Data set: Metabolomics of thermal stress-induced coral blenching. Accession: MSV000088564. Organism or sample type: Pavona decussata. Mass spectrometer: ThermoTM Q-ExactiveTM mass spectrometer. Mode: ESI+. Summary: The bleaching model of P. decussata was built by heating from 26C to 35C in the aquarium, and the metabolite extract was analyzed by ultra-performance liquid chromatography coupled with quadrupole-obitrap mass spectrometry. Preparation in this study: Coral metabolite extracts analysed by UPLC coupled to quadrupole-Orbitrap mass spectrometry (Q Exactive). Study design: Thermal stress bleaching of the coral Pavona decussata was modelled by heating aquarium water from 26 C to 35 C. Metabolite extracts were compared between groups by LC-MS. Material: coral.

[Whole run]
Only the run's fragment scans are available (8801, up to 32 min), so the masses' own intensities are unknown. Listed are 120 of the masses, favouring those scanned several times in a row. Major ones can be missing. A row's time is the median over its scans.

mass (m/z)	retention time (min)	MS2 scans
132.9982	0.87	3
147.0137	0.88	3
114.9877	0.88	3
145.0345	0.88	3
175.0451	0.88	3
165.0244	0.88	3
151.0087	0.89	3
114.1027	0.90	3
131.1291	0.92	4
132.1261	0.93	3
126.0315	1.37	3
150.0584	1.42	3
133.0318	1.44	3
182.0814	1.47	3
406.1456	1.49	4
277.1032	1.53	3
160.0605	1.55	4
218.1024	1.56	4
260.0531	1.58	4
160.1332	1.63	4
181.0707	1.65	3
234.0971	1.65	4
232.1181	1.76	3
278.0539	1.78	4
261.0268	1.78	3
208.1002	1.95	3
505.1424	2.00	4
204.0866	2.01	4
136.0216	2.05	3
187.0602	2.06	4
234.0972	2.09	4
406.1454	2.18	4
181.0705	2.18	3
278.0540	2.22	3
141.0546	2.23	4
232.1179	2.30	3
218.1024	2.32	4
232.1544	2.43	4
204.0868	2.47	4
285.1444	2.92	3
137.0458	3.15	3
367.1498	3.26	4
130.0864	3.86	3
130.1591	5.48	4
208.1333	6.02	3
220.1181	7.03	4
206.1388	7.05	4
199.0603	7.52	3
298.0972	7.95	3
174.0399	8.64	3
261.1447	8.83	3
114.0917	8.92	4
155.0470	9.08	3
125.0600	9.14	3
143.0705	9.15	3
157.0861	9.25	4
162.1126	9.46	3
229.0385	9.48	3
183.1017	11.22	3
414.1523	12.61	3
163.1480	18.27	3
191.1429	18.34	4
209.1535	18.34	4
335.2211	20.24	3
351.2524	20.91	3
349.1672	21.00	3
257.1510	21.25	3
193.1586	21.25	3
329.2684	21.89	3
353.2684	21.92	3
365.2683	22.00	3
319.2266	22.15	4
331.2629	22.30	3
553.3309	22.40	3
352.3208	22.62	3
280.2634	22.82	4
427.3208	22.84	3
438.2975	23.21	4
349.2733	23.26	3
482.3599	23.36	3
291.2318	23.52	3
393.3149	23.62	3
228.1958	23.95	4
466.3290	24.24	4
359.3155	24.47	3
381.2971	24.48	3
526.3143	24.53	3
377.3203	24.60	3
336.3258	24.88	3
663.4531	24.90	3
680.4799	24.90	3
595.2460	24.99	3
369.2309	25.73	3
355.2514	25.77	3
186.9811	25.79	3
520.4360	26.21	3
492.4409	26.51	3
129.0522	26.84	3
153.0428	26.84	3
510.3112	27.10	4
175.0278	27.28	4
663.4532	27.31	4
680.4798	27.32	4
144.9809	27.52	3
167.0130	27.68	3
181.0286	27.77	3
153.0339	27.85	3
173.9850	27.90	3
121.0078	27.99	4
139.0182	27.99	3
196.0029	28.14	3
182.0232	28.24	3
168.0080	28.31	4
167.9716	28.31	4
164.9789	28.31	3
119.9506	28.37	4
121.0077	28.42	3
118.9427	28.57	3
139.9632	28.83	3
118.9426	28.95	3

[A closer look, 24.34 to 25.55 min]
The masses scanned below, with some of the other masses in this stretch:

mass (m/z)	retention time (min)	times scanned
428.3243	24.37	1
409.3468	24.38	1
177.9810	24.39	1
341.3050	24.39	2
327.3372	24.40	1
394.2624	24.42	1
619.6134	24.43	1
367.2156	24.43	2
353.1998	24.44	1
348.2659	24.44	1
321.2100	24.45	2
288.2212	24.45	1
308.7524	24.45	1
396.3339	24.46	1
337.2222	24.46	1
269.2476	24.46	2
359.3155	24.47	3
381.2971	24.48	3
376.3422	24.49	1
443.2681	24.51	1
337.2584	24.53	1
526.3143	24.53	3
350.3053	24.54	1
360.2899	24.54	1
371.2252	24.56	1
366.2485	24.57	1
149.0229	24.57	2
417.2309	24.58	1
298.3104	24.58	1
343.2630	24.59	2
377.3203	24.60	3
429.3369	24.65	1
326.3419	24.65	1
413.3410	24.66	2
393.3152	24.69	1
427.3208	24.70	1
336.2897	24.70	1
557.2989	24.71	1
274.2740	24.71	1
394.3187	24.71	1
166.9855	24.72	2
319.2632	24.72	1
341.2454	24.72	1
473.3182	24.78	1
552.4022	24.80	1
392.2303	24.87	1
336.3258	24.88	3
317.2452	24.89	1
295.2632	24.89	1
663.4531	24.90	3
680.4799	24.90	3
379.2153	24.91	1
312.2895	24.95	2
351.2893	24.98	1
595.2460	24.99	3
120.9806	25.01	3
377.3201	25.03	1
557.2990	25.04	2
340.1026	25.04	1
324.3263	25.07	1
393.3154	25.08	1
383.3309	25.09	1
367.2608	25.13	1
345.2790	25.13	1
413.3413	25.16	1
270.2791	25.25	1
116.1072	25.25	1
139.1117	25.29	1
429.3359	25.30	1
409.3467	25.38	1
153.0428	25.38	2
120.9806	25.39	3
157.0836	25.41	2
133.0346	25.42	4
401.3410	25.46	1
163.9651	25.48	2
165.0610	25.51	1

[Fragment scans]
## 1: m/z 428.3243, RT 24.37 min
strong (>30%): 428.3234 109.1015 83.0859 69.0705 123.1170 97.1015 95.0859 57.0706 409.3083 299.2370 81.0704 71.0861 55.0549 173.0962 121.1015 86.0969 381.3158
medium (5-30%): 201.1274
Tentative formulas, best first: C24H43N3NaO2+ 0.11. Low-mass fragments fit 123.1170 C9H15+, 121.1015 C9H13+, 109.1015 C8H13+, 97.1015 C7H13+, 95.0859 C7H11+, 86.0969 C5H12N+, 83.0859 C6H11+, 81.0704 C6H9+, 71.0861 C5H11+, 69.0705 C5H9+, 57.0706 C4H9+, 55.0549 C4H7+.

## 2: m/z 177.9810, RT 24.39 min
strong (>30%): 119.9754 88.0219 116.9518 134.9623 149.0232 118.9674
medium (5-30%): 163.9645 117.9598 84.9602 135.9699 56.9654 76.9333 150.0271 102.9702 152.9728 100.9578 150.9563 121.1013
Reads as inorganic or metal-containing ion.

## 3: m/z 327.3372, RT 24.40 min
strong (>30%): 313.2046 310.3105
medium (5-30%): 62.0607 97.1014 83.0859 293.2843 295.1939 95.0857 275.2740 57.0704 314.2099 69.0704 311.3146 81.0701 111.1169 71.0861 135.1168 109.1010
Tentative composition C20H43N2O+.
Peak assignments:
- 57.0704 C4H9+
- 62.0607 C2H8NO+
- 69.0704 C5H9+
- 71.0861 C5H11+
- 81.0701 C6H9+
- 83.0859 C6H11+
- 95.0857 C7H11+
- 97.1014 C7H13+
- 109.1010 C8H13+
- 111.1169 C8H15+
- 135.1168 C10H15+
- 310.3105 C20H40NO+ loss of NH3

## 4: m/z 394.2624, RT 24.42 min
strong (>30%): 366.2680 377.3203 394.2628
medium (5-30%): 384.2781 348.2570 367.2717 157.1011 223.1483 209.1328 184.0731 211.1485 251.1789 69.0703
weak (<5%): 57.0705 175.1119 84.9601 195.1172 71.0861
Precursor loses CO to 366.2680, CH2O2 to 348.2570. Low-mass fragments fit 157.1011 C12H13+, 69.0703 C5H9+.

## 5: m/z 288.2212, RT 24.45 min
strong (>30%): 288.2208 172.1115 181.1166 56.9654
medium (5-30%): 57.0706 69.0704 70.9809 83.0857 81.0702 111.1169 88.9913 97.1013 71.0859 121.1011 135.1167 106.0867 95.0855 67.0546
Low-mass fragments fit 111.1169 C8H15+, 97.1013 C7H13+, 95.0855 C7H11+, 83.0857 C6H11+, 81.0702 C6H9+, 71.0859 C5H11+, 69.0704 C5H9+, 67.0546 C5H7+, 57.0706 C4H9+.

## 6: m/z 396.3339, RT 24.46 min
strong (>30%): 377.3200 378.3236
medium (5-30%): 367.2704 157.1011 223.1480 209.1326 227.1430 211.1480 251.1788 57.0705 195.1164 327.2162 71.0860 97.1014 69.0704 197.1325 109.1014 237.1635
The ion is C28H43O+. The selected precursor is its M+1 isotope peak.

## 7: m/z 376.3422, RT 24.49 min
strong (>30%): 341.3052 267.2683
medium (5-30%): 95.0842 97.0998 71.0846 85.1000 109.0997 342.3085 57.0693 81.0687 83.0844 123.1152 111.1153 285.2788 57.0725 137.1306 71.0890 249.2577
Tentative formulas, best first: C21H46NO4+ 0.22. Precursor loses H2O + NH3 to 341.3052.

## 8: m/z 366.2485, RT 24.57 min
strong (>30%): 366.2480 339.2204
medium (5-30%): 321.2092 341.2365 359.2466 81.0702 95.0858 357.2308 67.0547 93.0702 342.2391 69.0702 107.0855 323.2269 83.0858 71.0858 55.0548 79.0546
Tentative composition C17H36NO7+. This spectrum alone may not be enough to confirm it.

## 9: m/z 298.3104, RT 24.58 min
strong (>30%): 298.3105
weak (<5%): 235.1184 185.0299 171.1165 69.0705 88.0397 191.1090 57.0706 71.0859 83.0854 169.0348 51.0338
Tentative composition C19H40NO+.

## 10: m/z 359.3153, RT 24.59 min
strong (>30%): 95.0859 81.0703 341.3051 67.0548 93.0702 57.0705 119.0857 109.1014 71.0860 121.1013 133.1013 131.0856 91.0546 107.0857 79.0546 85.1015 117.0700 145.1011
Probably MG 18:0, C21H42O4, as [M+H]+.
Peak assignments:
- 57.0705 C4H9+
- 67.0548 C5H7+
- 71.0860 C5H11+
- 79.0546 C6H7+
- 81.0703 C6H9+
- 85.1015 C6H13+
- 91.0546 C7H7+
- 93.0702 C7H9+
- 95.0859 C7H11+
- 107.0857 C8H11+
- 109.1014 C8H13+
- 117.0700 C9H9+
- 119.0857 C9H11+
- 121.1013 C9H13+
- 131.0856 C10H11+
- 133.1013 C10H13+
- 145.1011 C11H13+
- 341.3051 C21H41O3+ loss of H2O

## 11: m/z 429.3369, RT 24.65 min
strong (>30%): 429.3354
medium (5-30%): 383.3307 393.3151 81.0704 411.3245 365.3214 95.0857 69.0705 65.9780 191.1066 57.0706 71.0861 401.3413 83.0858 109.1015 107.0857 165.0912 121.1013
Precursor ion composition C28H45O3+; no structure assigned.
Peak assignments:
- 57.0706 C4H9+
- 69.0705 C5H9+
- 71.0861 C5H11+
- 81.0704 C6H9+
- 83.0858 C6H11+
- 95.0857 C7H11+
- 107.0857 C8H11+
- 109.1015 C8H13+
- 121.1013 C9H13+
- 165.0912 C10H13O2+
- 191.1066 C12H15O2+
- 365.3214 C27H41+ loss of CH2O2 + H2O
- 383.3307 C27H43O+ loss of CH2O2
- 393.3151 C28H41O+ loss of 2 H2O
- 401.3413 C27H45O2+ loss of CO
- 429.3354 C28H45O3+ (precursor)

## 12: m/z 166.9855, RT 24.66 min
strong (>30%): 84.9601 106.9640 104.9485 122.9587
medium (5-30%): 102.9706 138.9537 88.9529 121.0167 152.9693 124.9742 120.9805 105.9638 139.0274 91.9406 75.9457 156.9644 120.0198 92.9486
Reads as inorganic or metal-containing ion.

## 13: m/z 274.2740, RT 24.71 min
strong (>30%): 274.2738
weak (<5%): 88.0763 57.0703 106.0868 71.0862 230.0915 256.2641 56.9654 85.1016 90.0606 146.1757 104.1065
[M+H]+ of C16H35NO2; a weak lead is Lauryldiethanolamine, CCCCCCCCCCCCN(CCO)CCO or something close to it.
Peak assignments:
- 57.0703 C4H9+
- 71.0862 C5H11+
- 85.1016 C6H13+
- 88.0763 C4H10NO+
- 104.1065 C5H14NO+
- 106.0868 C4H12NO2+
- 256.2641 C16H34NO+ loss of H2O
- 274.2738 C16H36NO2+ (precursor)

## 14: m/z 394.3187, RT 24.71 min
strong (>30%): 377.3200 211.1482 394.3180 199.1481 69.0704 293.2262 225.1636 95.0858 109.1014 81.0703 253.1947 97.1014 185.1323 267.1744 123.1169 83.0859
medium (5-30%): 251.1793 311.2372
Low-mass fragments fit 123.1169 C9H15+, 109.1014 C8H13+, 97.1014 C7H13+, 95.0858 C7H11+, 83.0859 C6H11+, 81.0703 C6H9+, 69.0704 C5H9+.

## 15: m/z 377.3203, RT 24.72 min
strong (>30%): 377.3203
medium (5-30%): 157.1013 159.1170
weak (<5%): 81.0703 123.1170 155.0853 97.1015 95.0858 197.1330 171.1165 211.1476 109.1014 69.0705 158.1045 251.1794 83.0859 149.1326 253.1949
The ion is C28H41+. Likely class: Steroids and steroid derivatives.
Peak assignments:
- 69.0705 C5H9+
- 81.0703 C6H9+
- 83.0859 C6H11+
- 95.0858 C7H11+
- 97.1015 C7H13+
- 109.1014 C8H13+
- 123.1170 C9H15+
- 149.1326 C11H17+
- 155.0853 C12H11+
- 157.1013 C12H13+
- 159.1170 C12H15+
- 171.1165 C13H15+
- 197.1330 C15H17+
- 211.1476 C16H19+
- 251.1794 C19H23+
- 253.1949 C19H25+
- 377.3203 C28H41+ (precursor)

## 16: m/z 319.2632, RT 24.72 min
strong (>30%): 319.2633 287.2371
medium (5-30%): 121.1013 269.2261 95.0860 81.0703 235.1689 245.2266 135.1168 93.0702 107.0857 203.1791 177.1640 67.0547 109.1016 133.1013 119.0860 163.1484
[M+H]+ of FA 20:4 methyl ester, C21H34O2; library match, given at the level the spectrum supports.
Peak assignments:
- 93.0702 C7H9+
- 95.0860 C7H11+
- 107.0857 C8H11+
- 109.1016 C8H13+
- 119.0860 C9H11+
- 121.1013 C9H13+
- 133.1013 C10H13+
- 135.1168 C10H15+
- 163.1484 C12H19+
- 177.1640 C13H21+
- 203.1791 C15H23+
- 235.1689 C15H23O2+ loss of C6H12
- 245.2266 C18H29+ loss of C3H6O2
- 269.2261 C20H29+
- 287.2371 C20H31O+ loss of CH4O
- 319.2633 C21H35O2+ (precursor)

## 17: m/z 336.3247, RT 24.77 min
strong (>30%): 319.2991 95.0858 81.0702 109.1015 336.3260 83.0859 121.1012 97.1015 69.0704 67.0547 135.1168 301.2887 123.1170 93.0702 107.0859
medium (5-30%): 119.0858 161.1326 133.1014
Ion C22H42NO+, likely [M+H]+ of C22H41NO; structure open.
Peak assignments:
- 67.0547 C5H7+
- 69.0704 C5H9+
- 81.0702 C6H9+
- 83.0859 C6H11+
- 93.0702 C7H9+
- 95.0858 C7H11+
- 97.1015 C7H13+
- 107.0859 C8H11+
- 109.1015 C8H13+
- 119.0858 C9H11+
- 121.1012 C9H13+
- 123.1170 C9H15+
- 133.1014 C10H13+
- 135.1168 C10H15+
- 161.1326 C12H17+
- 301.2887 C22H37+ loss of H2O + NH3
- 319.2991 C22H39O+ loss of NH3
- 336.3260 C22H42NO+ (precursor)

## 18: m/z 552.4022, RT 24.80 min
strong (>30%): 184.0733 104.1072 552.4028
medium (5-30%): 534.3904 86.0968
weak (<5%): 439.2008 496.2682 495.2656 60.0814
Lipid: LPC 20:0 (C28H58NO7P, [M+H]+).
Peak assignments:
- 86.0968 C5H12N+
- 104.1072 C5H14NO+
- 184.0733 C5H15NO4P+
- 552.4028 C28H59NO7P+ (precursor)

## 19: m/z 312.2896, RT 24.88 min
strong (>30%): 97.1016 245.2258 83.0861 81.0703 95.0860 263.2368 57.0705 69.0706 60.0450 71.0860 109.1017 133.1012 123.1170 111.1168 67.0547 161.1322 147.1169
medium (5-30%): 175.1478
The ion is C19H38NO2+.
Peak assignments:
- 57.0705 C4H9+
- 67.0547 C5H7+
- 69.0706 C5H9+
- 71.0860 C5H11+
- 81.0703 C6H9+
- 83.0861 C6H11+
- 95.0860 C7H11+
- 97.1016 C7H13+
- 109.1017 C8H13+
- 111.1168 C8H15+
- 123.1170 C9H15+
- 133.1012 C10H13+
- 147.1169 C11H15+
- 161.1322 C12H17+
- 263.2368 C18H31O+

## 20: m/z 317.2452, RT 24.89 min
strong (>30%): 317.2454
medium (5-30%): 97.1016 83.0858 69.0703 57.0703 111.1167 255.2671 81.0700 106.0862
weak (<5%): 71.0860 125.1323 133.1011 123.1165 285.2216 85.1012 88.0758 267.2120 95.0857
The ion is C19H34NaO2+. This ion alone may not settle the call.
Peak assignments:
- 57.0703 C4H9+
- 69.0703 C5H9+
- 71.0860 C5H11+
- 81.0700 C6H9+
- 83.0858 C6H11+
- 85.1012 C6H13+
- 95.0857 C7H11+
- 97.1016 C7H13+
- 111.1167 C8H15+
- 123.1165 C9H15+
- 125.1323 C9H17+
- 133.1011 C10H13+
- 317.2454 C19H34NaO2+ (precursor)

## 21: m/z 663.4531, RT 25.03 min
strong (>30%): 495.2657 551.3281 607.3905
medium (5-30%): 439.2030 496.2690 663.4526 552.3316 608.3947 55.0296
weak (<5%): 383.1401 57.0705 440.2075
Level 2: Tris(2,4-di-tert-butylphenyl)phosphate | C42H63O4P | [M+H]+ | CC(C)(C)c1ccc(OP(=O)(Oc2ccc(C(C)(C)C)cc2C(C)(C)C)Oc2ccc(C(C)(C)C)cc2C(C)(C)C)c(C(C)(C)C)c1.
Peak assignments:
- 383.1401 C22H24O4P+
- 439.2030 C26H32O4P+
- 495.2657 C30H40O4P+
- 551.3281 C34H48O4P+
- 607.3905 C38H56O4P+ loss of C4H8
- 663.4526 C42H64O4P+ (precursor)

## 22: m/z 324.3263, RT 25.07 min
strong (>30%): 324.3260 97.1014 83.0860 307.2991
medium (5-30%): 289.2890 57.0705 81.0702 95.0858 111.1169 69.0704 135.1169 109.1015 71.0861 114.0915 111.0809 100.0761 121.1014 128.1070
Probably FA 21:1 amide, C21H41NO, as [M+H]+.
Peak assignments:
- 57.0705 C4H9+
- 69.0704 C5H9+
- 71.0861 C5H11+
- 81.0702 C6H9+
- 83.0860 C6H11+
- 95.0858 C7H11+
- 97.1014 C7H13+
- 100.0761 C5H10NO+
- 109.1015 C8H13+
- 111.0809 C7H11O+
- 111.1169 C8H15+
- 114.0915 C6H12NO+
- 121.1014 C9H13+
- 128.1070 C7H14NO+
- 135.1169 C10H15+
- 289.2890 C21H37+ loss of H2O + NH3
- 307.2991 C21H39O+ loss of NH3
- 324.3260 C21H42NO+ (precursor)

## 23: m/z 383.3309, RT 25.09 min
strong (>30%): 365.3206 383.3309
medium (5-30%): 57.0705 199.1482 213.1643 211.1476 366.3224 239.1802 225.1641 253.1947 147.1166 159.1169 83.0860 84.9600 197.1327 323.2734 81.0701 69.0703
The ion is C27H43O+. Likely class: Steroids and steroid derivatives.
Peak assignments:
- 57.0705 C4H9+
- 69.0703 C5H9+
- 81.0701 C6H9+
- 83.0860 C6H11+
- 147.1166 C11H15+
- 159.1169 C12H15+
- 197.1327 C15H17+
- 199.1482 C15H19+
- 211.1476 C16H19+
- 213.1643 C16H21+
- 225.1641 C17H21+
- 239.1802 C18H23+
- 253.1947 C19H25+
- 323.2734 C24H35+ loss of C3H8O
- 365.3206 C27H41+ loss of H2O
- 383.3309 C27H43O+ (precursor)

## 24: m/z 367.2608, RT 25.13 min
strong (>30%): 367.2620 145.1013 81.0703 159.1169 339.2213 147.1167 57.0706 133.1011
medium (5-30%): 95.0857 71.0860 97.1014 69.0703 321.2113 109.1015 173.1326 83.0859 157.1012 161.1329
The ion is C23H36NaO2+. This ion alone may not settle the call.
Peak assignments:
- 57.0706 C4H9+
- 69.0703 C5H9+
- 71.0860 C5H11+
- 81.0703 C6H9+
- 83.0859 C6H11+
- 95.0857 C7H11+
- 97.1014 C7H13+
- 109.1015 C8H13+
- 133.1011 C10H13+
- 145.1013 C11H13+
- 147.1167 C11H15+
- 157.1012 C12H13+
- 159.1169 C12H15+
- 161.1329 C12H17+
- 173.1326 C13H17+
- 367.2620 C23H36NaO2+ (precursor)

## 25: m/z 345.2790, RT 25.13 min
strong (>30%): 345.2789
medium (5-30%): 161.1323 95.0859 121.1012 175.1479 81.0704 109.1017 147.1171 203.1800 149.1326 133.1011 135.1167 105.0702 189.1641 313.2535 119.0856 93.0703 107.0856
The ion is C23H37O2+.
Peak assignments:
- 81.0704 C6H9+
- 93.0703 C7H9+
- 95.0859 C7H11+
- 105.0702 C8H9+
- 107.0856 C8H11+
- 109.1017 C8H13+
- 119.0856 C9H11+
- 121.1012 C9H13+
- 133.1011 C10H13+
- 135.1167 C10H15+
- 147.1171 C11H15+
- 149.1326 C11H17+
- 161.1323 C12H17+
- 175.1479 C13H19+
- 189.1641 C14H21+
- 203.1800 C15H23+
- 313.2535 C22H33O+ loss of CH4O
- 345.2789 C23H37O2+ (precursor)

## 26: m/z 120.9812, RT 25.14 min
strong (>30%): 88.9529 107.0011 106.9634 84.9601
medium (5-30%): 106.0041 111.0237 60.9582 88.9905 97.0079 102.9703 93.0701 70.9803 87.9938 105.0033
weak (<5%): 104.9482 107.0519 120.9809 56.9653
Precursor loses 2 H2O to 84.9601.

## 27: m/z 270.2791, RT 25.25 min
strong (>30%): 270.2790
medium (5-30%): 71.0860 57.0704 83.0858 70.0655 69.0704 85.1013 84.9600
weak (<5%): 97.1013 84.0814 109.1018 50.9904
The ion is C17H36NO+.
Peak assignments:
- 57.0704 C4H9+
- 69.0704 C5H9+
- 70.0655 C4H8N+
- 71.0860 C5H11+
- 83.0858 C6H11+
- 84.0814 C5H10N+
- 85.1013 C6H13+
- 97.1013 C7H13+
- 109.1018 C8H13+
- 270.2790 C17H36NO+ (precursor)
Ranked candidates for C17H35NO [M+H]+:
- N-heptadecylidenehydroxylamine, CCCCCCCCCCCCCCCCC=NO 0.25
- 1-deoxymethyl-3-dehydrosphinganine, CCCCCCCCCCCCCCCC(=O)CN 0.05
- none of these 0.70

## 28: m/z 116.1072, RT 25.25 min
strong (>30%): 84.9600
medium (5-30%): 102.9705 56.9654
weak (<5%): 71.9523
The ion is C6H14NO+. Some main peaks are unassigned, so the spectrum may be mixed.

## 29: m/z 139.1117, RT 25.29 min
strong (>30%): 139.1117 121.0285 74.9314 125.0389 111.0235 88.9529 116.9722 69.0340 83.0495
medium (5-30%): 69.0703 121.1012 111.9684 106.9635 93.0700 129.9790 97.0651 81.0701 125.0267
Tentative composition C9H15O+. Some main peaks are unassigned, so the spectrum may be mixed.

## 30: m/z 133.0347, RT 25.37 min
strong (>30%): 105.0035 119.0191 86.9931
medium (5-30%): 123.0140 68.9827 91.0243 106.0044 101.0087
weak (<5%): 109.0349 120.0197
Probably not a sample metabolite as such: magnesium adduct ion, MgC3H9O4+.

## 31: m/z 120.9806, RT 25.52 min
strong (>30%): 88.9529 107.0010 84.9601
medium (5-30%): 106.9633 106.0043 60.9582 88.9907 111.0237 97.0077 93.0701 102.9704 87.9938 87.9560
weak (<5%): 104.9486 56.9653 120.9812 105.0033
Precursor loses 2 H2O to 84.9601.

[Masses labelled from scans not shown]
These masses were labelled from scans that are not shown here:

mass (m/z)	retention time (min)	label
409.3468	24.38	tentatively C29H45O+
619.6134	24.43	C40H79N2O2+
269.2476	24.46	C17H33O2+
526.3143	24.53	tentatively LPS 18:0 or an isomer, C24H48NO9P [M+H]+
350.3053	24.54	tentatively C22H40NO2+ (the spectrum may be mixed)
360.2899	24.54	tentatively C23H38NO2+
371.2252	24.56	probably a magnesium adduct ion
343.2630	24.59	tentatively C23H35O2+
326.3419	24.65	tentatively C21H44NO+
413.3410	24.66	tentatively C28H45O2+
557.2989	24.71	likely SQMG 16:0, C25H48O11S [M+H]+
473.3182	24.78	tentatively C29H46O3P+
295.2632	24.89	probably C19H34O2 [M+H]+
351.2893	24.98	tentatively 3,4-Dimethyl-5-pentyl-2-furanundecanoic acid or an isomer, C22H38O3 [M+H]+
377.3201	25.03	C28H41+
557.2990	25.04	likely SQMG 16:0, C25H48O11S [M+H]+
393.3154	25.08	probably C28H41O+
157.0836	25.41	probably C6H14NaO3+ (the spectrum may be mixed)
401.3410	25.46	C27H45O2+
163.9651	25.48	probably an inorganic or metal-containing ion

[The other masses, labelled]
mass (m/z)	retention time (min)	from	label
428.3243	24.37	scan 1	unlabelled
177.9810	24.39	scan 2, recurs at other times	probably an inorganic or metal-containing ion (perhaps background, or a peak's tail)
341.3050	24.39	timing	probably [M+H-H2O]+ of the molecule that gives 359.3155 (likely MG 18:0)
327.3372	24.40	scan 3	tentatively C20H43N2O+
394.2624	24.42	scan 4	unlabelled
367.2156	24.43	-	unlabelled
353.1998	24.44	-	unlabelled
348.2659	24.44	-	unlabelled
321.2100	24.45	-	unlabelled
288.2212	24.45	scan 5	unlabelled
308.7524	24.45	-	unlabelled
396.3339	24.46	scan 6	perhaps an isotope peak of C28H43O+
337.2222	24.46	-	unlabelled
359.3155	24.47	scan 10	likely MG 18:0, C21H42O4 [M+H]+
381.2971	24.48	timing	probably [M+Na]+ of the molecule that gives 359.3155 (likely MG 18:0)
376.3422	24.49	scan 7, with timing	probably [M+NH4]+ of the molecule that gives 359.3155 (likely MG 18:0)
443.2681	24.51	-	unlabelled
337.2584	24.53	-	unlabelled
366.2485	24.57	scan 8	tentatively C17H36NO7+
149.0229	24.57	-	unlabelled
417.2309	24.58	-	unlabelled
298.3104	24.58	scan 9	tentatively C19H40NO+
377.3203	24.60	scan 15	C28H41+
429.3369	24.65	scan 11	C28H45O3+
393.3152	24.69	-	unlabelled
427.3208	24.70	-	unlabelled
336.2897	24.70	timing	probably [M+NH4]+ of the molecule that gives 319.2632 (putatively FA 20:4 methyl ester)
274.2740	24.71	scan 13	tentatively Lauryldiethanolamine or an isomer, C16H35NO2 [M+H]+, usually a lab contaminant
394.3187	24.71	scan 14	unlabelled
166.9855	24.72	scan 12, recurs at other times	probably an inorganic or metal-containing ion (perhaps background, or a peak's tail)
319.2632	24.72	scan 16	putatively FA 20:4 methyl ester, C21H34O2 [M+H]+
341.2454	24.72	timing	probably [M+Na]+ of the molecule that gives 319.2632 (putatively FA 20:4 methyl ester)
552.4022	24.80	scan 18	LPC 20:0, C28H58NO7P [M+H]+
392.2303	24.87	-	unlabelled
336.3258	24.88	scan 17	probably C22H41NO [M+H]+
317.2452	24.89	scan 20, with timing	probably [M+Na]+ of the molecule that gives 295.2632 (C19H34O2)
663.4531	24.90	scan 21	putatively Tris(2,4-di-tert-butylphenyl)phosphate, C42H63O4P [M+H]+, usually a lab contaminant
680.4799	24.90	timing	probably [M+NH4]+ of the molecule that gives 663.4531 (putatively Tris(2,4-di-tert-butylphenyl)phosphate), usually a lab contaminant
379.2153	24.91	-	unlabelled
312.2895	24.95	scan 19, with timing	probably [M+NH4]+ of the molecule that gives 295.2632 (C19H34O2)
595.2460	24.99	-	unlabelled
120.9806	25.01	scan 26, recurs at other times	unlabelled (perhaps background, or a peak's tail)
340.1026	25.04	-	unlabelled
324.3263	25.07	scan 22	likely FA 21:1 amide, C21H41NO [M+H]+
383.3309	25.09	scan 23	C27H43O+
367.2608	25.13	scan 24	probably C23H36NaO2+
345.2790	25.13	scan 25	C23H37O2+
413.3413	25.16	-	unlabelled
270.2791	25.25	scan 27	C17H36NO+
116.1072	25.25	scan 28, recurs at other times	probably C6H14NO+ (the spectrum may be mixed) (perhaps background, or a peak's tail)
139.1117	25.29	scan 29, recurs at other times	tentatively C9H15O+ (the spectrum may be mixed) (perhaps background, or a peak's tail)
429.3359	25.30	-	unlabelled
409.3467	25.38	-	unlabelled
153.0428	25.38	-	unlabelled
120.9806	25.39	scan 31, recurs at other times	unlabelled (perhaps background, or a peak's tail)
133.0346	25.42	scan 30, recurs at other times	probably a magnesium adduct ion (perhaps background, or a peak's tail)
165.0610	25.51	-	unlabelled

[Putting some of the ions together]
- At 24.47 min, 4 masses probably come from one molecule, likely MG 18:0 (C21H42O4): 359.3155 [M+H]+, 381.2971 [M+Na]+, 376.3422 [M+NH4]+ and 341.3050 [M+H-H2O]+.
- At 24.72 min, 3 masses probably come from one molecule, putatively FA 20:4 methyl ester (C21H34O2): 319.2632 [M+H]+, 341.2454 [M+Na]+ and 336.2897 [M+NH4]+.
- At 24.89 min, 3 masses probably come from one molecule, C19H34O2: 295.2632 [M+H]+, 317.2452 [M+Na]+ and 312.2895 [M+NH4]+.
- At 24.90 min, 2 masses probably come from one molecule, putatively Tris(2,4-di-tert-butylphenyl)phosphate (C42H63O4P), usually a lab contaminant: 663.4531 [M+H]+ and 680.4799 [M+NH4]+.